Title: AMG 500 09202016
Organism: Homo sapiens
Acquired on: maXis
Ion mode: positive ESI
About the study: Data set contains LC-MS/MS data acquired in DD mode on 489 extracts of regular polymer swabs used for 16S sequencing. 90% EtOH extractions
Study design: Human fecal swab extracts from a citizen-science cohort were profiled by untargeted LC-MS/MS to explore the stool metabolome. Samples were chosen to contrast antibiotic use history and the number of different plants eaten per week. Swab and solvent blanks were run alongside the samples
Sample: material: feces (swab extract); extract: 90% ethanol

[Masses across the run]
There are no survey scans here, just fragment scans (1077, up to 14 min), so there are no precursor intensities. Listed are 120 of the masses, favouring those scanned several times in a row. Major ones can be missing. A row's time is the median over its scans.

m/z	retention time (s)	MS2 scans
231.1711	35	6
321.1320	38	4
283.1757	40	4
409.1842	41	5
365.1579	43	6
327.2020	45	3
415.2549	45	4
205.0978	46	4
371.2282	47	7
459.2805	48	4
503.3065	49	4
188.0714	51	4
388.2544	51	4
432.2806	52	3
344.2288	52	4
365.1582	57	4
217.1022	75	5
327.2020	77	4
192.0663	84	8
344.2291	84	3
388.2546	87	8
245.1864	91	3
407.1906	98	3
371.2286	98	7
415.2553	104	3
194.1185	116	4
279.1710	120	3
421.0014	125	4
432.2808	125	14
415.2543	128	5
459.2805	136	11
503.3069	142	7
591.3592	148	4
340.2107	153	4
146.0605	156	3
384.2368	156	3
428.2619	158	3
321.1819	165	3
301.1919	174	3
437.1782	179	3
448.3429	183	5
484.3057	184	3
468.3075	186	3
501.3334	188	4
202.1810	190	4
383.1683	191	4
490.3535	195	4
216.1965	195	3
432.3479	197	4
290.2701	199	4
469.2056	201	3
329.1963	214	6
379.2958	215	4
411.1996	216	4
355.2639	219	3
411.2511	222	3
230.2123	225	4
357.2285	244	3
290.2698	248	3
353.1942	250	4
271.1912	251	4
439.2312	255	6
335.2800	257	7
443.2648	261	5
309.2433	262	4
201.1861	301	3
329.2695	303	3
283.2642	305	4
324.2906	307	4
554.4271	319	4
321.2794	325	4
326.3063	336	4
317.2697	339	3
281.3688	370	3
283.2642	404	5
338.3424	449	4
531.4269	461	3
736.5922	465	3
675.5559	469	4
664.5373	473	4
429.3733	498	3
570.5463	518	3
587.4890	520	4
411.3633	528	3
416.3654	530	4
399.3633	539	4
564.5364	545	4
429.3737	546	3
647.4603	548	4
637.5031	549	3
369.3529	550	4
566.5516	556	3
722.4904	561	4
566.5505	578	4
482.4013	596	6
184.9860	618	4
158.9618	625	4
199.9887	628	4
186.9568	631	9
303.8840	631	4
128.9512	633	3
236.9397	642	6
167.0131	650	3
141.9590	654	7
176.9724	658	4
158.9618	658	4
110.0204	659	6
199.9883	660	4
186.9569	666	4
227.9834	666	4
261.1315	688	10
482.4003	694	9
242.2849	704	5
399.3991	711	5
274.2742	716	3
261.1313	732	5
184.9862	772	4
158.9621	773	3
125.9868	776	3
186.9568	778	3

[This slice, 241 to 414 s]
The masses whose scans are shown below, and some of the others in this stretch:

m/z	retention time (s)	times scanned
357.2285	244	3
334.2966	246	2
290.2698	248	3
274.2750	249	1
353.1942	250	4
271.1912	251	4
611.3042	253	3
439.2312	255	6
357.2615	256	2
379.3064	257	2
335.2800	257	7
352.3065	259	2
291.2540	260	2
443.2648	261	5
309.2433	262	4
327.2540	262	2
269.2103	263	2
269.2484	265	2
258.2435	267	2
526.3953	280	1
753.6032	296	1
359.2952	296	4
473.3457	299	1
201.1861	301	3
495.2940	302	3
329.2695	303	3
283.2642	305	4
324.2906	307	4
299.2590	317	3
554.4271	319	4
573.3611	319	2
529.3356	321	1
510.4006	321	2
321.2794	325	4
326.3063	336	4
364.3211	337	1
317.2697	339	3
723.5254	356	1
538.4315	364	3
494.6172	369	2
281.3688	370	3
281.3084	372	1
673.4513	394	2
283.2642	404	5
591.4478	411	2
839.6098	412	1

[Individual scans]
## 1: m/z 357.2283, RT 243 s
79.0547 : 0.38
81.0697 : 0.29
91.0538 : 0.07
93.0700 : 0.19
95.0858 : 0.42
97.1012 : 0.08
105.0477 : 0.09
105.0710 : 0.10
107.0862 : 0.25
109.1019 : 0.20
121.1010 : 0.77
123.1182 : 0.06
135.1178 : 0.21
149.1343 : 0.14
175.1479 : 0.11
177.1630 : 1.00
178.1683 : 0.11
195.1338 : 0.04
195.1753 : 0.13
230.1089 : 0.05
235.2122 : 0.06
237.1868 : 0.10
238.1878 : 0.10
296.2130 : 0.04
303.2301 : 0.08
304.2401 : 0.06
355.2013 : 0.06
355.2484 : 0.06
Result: Ion C19H33O6+, likely [M+H]+ of C19H32O6; structure open. Confidence 0.95.
Assigned peaks: 79.0547 C6H7+ | 81.0697 C6H9+ | 91.0538 C7H7+ | 93.0700 C7H9+ | 95.0858 C7H11+ | 97.1012 C7H13+ | 105.0710 C8H9+ | 107.0862 C8H11+ | 109.1019 C8H13+ | 121.1010 C9H13+ | 123.1182 C9H15+ | 135.1178 C10H15+ | 175.1479 C13H19+ | 195.1753 C13H23O+ | 237.1868 C15H25O2+

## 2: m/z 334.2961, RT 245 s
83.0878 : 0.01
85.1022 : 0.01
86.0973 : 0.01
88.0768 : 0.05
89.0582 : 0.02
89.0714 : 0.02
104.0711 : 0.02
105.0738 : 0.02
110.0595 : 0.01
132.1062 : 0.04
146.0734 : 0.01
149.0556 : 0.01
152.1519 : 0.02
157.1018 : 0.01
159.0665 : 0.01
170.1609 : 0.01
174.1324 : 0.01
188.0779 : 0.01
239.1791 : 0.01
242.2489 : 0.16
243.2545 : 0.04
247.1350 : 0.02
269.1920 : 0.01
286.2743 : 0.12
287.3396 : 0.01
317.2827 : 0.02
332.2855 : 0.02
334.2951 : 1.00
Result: Tentative composition C18H40NO4+. This scan alone may not settle the call. Confidence 0.80.
Assigned peaks: 85.1022 C6H13+ | 86.0973 C5H12N+ | 88.0768 C4H10NO+ | 104.0711 C4H10NO2+ | 110.0595 C6H8NO+ | 242.2489 C15H32NO+ | 286.2743 C17H36NO2+ | 334.2951 C18H40NO4+ (precursor)

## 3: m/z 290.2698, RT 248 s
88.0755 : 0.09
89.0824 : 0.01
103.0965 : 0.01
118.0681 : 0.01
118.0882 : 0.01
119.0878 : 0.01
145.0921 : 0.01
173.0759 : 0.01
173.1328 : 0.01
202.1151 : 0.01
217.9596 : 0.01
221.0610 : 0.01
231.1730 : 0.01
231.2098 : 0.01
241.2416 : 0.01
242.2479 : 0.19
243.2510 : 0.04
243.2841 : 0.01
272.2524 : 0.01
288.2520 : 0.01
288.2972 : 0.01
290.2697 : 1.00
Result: Tentative composition C16H36NO3+. Confidence 0.50.
Ranked candidates for C16H36NO3 [M]+: dodecyl-hydroxy-bis(2-hydroxyethyl)azanium, CCCCCCCCCCCC[N+](O)(CCO)CCO, p=43% | something else, p=57%
Assigned peaks: 88.0755 C4H10NO+ | 242.2479 C15H32NO+ | 290.2697 C16H36NO3+ (precursor)

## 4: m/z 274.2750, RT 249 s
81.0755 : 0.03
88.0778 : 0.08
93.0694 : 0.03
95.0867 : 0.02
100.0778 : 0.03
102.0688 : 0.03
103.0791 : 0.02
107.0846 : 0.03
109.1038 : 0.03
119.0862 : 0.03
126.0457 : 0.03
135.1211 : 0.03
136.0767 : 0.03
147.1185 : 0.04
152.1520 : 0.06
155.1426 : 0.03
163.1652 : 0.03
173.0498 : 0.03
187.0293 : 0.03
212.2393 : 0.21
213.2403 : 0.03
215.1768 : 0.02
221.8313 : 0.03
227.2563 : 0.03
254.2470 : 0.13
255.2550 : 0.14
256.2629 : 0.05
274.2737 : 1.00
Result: Tentative composition C16H36NO2+.

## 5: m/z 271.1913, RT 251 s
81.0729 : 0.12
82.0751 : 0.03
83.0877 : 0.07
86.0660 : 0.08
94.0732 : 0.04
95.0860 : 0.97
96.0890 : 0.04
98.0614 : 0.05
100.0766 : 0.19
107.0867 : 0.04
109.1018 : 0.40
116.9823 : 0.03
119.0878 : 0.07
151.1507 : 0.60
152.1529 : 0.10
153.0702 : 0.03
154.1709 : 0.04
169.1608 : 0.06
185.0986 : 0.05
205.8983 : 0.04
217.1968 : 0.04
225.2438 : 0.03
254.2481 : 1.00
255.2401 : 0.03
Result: Ion formula C15H27O4+; adduct and structure open. This scan alone may not settle the call. Some main peaks are unassigned, so the spectrum may be mixed.

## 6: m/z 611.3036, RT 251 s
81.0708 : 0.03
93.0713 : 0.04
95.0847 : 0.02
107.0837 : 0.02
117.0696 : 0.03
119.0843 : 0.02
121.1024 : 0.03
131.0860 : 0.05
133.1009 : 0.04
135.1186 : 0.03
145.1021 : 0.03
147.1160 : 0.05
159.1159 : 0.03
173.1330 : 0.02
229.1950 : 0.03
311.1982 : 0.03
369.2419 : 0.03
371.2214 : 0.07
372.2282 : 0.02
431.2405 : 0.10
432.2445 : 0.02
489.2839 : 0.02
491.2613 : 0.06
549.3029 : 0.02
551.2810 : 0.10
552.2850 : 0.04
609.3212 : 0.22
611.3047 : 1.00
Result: Neutral losses: C6H12O6 to 431.2405. Small ions: 173.1330 C13H17+, 145.1021 C11H13+, 133.1009 C10H13+, 131.0860 C10H11+, 121.1024 C9H13+, 117.0696 C9H9+, 81.0708 C6H9+.

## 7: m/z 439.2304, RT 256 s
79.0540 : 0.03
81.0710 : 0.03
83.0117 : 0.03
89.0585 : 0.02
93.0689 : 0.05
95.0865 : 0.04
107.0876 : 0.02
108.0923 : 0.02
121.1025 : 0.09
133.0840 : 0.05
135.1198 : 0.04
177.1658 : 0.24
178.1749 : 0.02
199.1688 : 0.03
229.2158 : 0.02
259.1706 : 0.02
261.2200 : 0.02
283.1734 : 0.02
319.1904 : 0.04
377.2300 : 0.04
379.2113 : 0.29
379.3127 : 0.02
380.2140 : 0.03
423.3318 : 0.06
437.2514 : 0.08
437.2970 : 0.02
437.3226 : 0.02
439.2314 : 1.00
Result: Tentative composition C21H36NaO8+. This scan alone may not settle the call.

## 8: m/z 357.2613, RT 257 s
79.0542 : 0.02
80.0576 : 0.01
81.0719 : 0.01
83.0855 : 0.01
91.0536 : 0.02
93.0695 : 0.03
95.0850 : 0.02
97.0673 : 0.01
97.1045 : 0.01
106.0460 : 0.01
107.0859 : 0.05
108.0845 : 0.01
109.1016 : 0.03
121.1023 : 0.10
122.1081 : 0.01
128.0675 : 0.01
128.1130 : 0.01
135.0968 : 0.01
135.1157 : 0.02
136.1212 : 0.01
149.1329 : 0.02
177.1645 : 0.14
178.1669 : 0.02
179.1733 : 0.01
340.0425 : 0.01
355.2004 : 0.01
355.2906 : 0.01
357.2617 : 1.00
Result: [M+Na]+ of C18H38O5; a weak lead is 2-[2-[2-(2-decoxyethoxy)ethoxy]ethoxy]ethanol, CCCCCCCCCCOCCOCCOCCOCCO or something close to it. This ion alone may not settle the call. Confidence 0.51.
Assigned peaks: 79.0542 C6H7+ | 83.0855 C6H11+ | 91.0536 C7H7+ | 93.0695 C7H9+ | 95.0850 C7H11+ | 107.0859 C8H11+ | 109.1016 C8H13+ | 121.1023 C9H13+ | 149.1329 C11H17+ | 177.1645 C13H21+ | 357.2617 C18H38NaO5+ (precursor)

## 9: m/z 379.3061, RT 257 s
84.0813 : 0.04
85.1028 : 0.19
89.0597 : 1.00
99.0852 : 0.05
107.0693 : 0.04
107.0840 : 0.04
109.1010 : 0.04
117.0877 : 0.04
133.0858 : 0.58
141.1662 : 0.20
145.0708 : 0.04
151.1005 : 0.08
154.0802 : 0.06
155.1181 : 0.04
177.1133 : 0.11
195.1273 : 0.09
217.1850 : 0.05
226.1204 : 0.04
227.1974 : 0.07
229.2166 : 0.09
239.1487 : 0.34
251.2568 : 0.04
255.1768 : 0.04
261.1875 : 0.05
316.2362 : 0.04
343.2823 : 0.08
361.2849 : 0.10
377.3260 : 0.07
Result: Ion C20H43O6+, likely [M+H]+ of C20H42O6; structure open. This scan alone may not settle the call. Confidence 0.75.
Ranked candidates for C20H42O6 [M+H]+: 2-[2-[2-[2-(2-decoxyethoxy)ethoxy]ethoxy]ethoxy]ethanol, CCCCCCCCCCOCCOCCOCCOCCOCCO, p=25% | CC(C)CCCCCCCOCCOCCOCCOCCOCCO, p=7% | CCCCCCC(C)CCOCCOCCOCCOCCOCCO, p=5% | CCCCCCCCC(C)OCCOCCOCCOCCOCCO, p=3% | something else, p=60%
Assigned peaks: 89.0597 C4H9O2+ | 133.0858 C6H13O3+ | 177.1133 C8H17O4+ | 229.2166 C14H29O2+ | 239.1487 C10H23O6+

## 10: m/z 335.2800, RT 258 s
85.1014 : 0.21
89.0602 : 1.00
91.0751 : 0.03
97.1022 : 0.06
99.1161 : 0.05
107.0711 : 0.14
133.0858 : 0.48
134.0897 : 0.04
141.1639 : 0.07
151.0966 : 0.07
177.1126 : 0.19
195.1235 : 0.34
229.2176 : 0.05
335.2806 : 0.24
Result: Appears at about the same time as scan 8, and the two masses fit one molecule, C18H38O5, as [M+Na]+ there and [M+H]+ here. So this ion is probably C18H39O5+.
Assigned peaks: 85.1014 C6H13+ | 97.1022 C7H13+ | 107.0711 C4H11O3+ | 141.1639 C10H21+ | 151.0966 C6H15O4+ | 195.1235 C8H19O5+ | 229.2176 C14H29O2+ | 335.2806 C18H39O5+ (precursor)

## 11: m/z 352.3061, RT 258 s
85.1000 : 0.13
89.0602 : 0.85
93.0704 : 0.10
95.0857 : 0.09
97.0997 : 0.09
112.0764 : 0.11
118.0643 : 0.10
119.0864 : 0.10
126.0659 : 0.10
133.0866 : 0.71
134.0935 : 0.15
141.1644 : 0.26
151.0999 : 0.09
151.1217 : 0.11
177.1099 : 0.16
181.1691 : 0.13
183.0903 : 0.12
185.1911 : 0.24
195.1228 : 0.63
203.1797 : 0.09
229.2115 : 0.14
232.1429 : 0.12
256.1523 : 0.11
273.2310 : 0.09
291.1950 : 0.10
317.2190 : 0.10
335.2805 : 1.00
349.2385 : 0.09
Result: Elutes with scan 8, and together they fit one molecule, C18H38O5, as [M+Na]+ there and [M+NH4]+ here. So this ion is probably C18H42NO5+.
Ranked candidates for C18H38O5 [M+NH4]+: 2-[2-[2-(2-decoxyethoxy)ethoxy]ethoxy]ethanol, CCCCCCCCCCOCCOCCOCCOCCO, p=43% | something else, p=57%
Assigned peaks: 93.0704 C7H9+ | 95.0857 C7H11+ | 119.0864 C9H11+ | 141.1644 C10H21+ | 185.1911 C12H25O+ | 195.1228 C8H19O5+ | 335.2805 C18H39O5+

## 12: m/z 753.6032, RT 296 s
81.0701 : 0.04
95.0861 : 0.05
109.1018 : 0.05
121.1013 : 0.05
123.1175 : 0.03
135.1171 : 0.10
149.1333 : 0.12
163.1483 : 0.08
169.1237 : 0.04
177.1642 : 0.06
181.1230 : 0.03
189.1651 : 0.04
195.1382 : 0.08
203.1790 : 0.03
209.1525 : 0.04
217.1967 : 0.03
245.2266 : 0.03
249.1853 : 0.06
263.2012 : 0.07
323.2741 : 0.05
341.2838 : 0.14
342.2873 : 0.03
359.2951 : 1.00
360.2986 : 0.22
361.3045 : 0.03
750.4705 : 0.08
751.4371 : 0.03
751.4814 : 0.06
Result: Ion formula C48H81O6+; adduct and structure open. Confidence 1.00. Likely class: Steroids and steroid derivatives.
Assigned peaks: 95.0861 C7H11+ | 109.1018 C8H13+ | 121.1013 C9H13+ | 135.1171 C10H15+ | 149.1333 C11H17+ | 163.1483 C12H19+ | 177.1642 C13H21+ | 189.1651 C14H21+ | 195.1382 C12H19O2+ | 249.1853 C16H25O2+ | 263.2012 C17H27O2+ | 323.2741 C24H35+ | 341.2838 C24H37O+ | 359.2951 C24H39O2+

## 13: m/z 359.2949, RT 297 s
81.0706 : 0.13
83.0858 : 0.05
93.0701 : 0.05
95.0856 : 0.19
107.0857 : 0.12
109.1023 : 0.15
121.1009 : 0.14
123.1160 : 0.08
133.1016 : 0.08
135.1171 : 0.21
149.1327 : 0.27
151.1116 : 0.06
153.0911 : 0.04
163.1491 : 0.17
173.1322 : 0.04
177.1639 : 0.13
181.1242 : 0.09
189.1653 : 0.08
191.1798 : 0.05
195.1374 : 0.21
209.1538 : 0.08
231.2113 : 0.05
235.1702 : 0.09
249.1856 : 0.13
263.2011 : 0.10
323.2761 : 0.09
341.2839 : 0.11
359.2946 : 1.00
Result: Ion formula C24H39O2+; adduct and structure open. Confidence 1.00.
Assigned peaks: 81.0706 C6H9+ | 83.0858 C6H11+ | 93.0701 C7H9+ | 95.0856 C7H11+ | 107.0857 C8H11+ | 109.1023 C8H13+ | 121.1009 C9H13+ | 133.1016 C10H13+ | 135.1171 C10H15+ | 149.1327 C11H17+ | 151.1116 C10H15O+ | 153.0911 C9H13O2+ | 163.1491 C12H19+ | 173.1322 C13H17+ | 177.1639 C13H21+ | 189.1653 C14H21+ | 191.1798 C14H23+ | 209.1538 C13H21O2+ | 231.2113 C17H27+ | 235.1702 C15H23O2+ | 249.1856 C16H25O2+ | 263.2011 C17H27O2+ | 323.2761 C24H35+ | 341.2839 C24H37O+ | 359.2946 C24H39O2+ (precursor)

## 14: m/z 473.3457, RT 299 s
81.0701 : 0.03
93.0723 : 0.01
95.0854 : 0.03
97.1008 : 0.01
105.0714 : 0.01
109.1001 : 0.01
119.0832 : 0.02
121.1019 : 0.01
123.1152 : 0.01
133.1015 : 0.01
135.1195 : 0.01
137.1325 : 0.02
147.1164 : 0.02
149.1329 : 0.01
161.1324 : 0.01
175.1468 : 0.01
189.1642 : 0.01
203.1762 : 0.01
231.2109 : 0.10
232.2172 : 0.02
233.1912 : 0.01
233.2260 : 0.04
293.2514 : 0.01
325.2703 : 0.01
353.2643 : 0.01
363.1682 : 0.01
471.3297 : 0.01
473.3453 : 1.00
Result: Ion C24H50NaO7+, likely [M+Na]+ of C24H50O7; structure open. This ion alone may not settle the call. Confidence 0.91.
Assigned peaks: 81.0701 C6H9+ | 95.0854 C7H11+ | 97.1008 C7H13+ | 121.1019 C9H13+ | 133.1015 C10H13+ | 137.1325 C10H17+ | 149.1329 C11H17+ | 161.1324 C12H17+ | 189.1642 C14H21+ | 231.2109 C17H27+ | 233.1912 C16H25O+ | 473.3453 C24H50NaO7+ (precursor)

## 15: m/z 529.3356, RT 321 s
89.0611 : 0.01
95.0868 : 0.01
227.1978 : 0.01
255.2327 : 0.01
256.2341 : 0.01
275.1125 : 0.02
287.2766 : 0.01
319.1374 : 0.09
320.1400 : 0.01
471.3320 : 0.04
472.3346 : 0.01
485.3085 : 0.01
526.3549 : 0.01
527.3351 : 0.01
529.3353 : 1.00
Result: Ion C26H50NaO9+, likely [M+Na]+ of C26H50O9; structure open. Confidence 0.97.
Ranked candidates for C26H50O9 [M+Na]+: CCCCCCCCCCCCCC(=O)OCCOCCOCCOCCOCCOCC(=O)O (in silico), p=21% | something else, p=79%
Assigned peaks: 95.0868 C7H11+ | 255.2327 C16H31O2+ | 319.1374 C12H24NaO8+ | 485.3085 C24H46NaO8+ | 529.3353 C26H50NaO9+ (precursor)

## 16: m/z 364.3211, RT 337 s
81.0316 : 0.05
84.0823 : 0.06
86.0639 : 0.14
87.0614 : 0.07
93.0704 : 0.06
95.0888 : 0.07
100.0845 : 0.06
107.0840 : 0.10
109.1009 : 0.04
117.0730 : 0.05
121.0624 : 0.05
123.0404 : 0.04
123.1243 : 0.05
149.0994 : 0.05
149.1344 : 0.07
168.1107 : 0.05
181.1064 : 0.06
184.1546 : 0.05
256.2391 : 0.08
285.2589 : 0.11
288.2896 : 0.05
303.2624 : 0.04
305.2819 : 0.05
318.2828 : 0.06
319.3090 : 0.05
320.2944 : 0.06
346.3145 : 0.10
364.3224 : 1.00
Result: Tentative composition C23H42NO2+.

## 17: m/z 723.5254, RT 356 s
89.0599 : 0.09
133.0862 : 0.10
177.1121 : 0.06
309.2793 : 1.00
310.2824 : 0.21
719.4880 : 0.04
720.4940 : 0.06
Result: Ion C38H75O12+, likely [M+H]+ of C38H74O12; structure open. Confidence 0.94.
Ranked candidates for C38H74O12 [M+H]+: CCCCCCCCC=CCCCCCCCC(=O)OCCOCCOCCOCCOCCOCCOCCOCCOCCOCCO (in silico), p=19% | something else, p=81%
Assigned peaks: 89.0599 C4H9O2+ | 133.0862 C6H13O3+ | 177.1121 C8H17O4+ | 309.2793 C20H37O2+

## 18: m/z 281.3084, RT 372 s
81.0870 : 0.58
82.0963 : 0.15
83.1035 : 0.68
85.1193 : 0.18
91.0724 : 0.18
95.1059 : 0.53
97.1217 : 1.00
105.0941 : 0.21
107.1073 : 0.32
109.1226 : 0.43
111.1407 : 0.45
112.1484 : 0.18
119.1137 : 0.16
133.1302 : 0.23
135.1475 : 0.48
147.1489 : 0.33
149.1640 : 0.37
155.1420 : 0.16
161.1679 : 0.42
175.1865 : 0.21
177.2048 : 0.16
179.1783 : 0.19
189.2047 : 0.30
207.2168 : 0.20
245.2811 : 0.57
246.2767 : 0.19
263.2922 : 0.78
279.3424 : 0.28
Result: Unknown.

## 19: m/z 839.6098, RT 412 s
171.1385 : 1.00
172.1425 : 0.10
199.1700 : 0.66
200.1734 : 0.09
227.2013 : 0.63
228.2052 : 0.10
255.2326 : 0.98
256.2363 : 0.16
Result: Tentative composition C44H87O14+. This ion alone may not settle the call. Confidence 0.70.
Assigned peaks: 171.1385 C10H19O2+ | 199.1700 C12H23O2+ | 227.2013 C14H27O2+ | 255.2326 C16H31O2+

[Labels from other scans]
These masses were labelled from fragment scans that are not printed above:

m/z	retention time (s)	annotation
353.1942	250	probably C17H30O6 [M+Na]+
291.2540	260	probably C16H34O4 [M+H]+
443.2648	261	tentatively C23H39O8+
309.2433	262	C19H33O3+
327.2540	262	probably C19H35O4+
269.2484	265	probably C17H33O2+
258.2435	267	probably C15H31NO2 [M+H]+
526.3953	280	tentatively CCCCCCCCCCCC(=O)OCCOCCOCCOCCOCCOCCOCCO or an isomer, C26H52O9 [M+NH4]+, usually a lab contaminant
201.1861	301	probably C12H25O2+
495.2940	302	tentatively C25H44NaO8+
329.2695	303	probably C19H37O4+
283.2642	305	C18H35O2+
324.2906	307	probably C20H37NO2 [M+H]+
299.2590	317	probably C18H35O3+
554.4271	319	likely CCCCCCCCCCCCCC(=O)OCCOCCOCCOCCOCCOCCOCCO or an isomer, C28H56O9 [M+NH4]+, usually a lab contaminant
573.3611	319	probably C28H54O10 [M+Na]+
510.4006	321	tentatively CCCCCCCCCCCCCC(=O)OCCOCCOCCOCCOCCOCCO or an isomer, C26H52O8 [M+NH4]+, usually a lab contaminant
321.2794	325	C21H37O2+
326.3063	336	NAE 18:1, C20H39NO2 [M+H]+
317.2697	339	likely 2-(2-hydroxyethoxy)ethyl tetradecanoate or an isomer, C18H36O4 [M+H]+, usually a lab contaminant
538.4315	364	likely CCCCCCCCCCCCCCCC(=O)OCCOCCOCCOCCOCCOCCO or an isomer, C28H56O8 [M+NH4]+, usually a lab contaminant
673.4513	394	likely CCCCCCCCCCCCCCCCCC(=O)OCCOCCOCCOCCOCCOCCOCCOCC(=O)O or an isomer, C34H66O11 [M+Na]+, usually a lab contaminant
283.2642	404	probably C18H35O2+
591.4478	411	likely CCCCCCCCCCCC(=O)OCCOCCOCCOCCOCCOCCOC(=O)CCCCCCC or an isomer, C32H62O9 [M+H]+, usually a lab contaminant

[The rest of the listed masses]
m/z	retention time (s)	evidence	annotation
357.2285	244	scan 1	probably C19H32O6 [M+H]+
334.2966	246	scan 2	tentatively C18H40NO4+
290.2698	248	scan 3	tentatively C16H36NO3+
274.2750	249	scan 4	tentatively C16H36NO2+
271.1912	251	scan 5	probably C15H27O4+ (the spectrum may be mixed)
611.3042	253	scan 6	not assigned
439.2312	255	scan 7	tentatively C21H36NaO8+
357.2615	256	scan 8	tentatively 2-[2-[2-(2-decoxyethoxy)ethoxy]ethoxy]ethanol or an isomer, C18H38O5 [M+Na]+, usually a lab contaminant
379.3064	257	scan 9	probably C20H42O6 [M+H]+
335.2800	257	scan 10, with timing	probably [M+H]+ of the molecule that gives 357.2615 (C18H38O5), usually a lab contaminant
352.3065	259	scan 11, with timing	probably [M+NH4]+ of the molecule that gives 357.2615 (C18H38O5), usually a lab contaminant
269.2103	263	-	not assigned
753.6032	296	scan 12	C48H81O6+
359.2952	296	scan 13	C24H39O2+
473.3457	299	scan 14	probably C24H50O7 [M+Na]+
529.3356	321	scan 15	probably C26H50O9 [M+Na]+
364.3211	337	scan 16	tentatively C23H42NO2+
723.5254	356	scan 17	probably C38H74O12 [M+H]+
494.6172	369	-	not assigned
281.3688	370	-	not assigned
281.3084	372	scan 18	not assigned
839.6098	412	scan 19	tentatively C44H87O14+

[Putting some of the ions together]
- At 256 s, 3 masses probably come from one molecule, tentatively 2-[2-[2-(2-decoxyethoxy)ethoxy]ethoxy]ethanol or an isomer (C18H38O5), usually a lab contaminant: 357.2615 [M+Na]+, 335.2800 [M+H]+ and 352.3065 [M+NH4]+.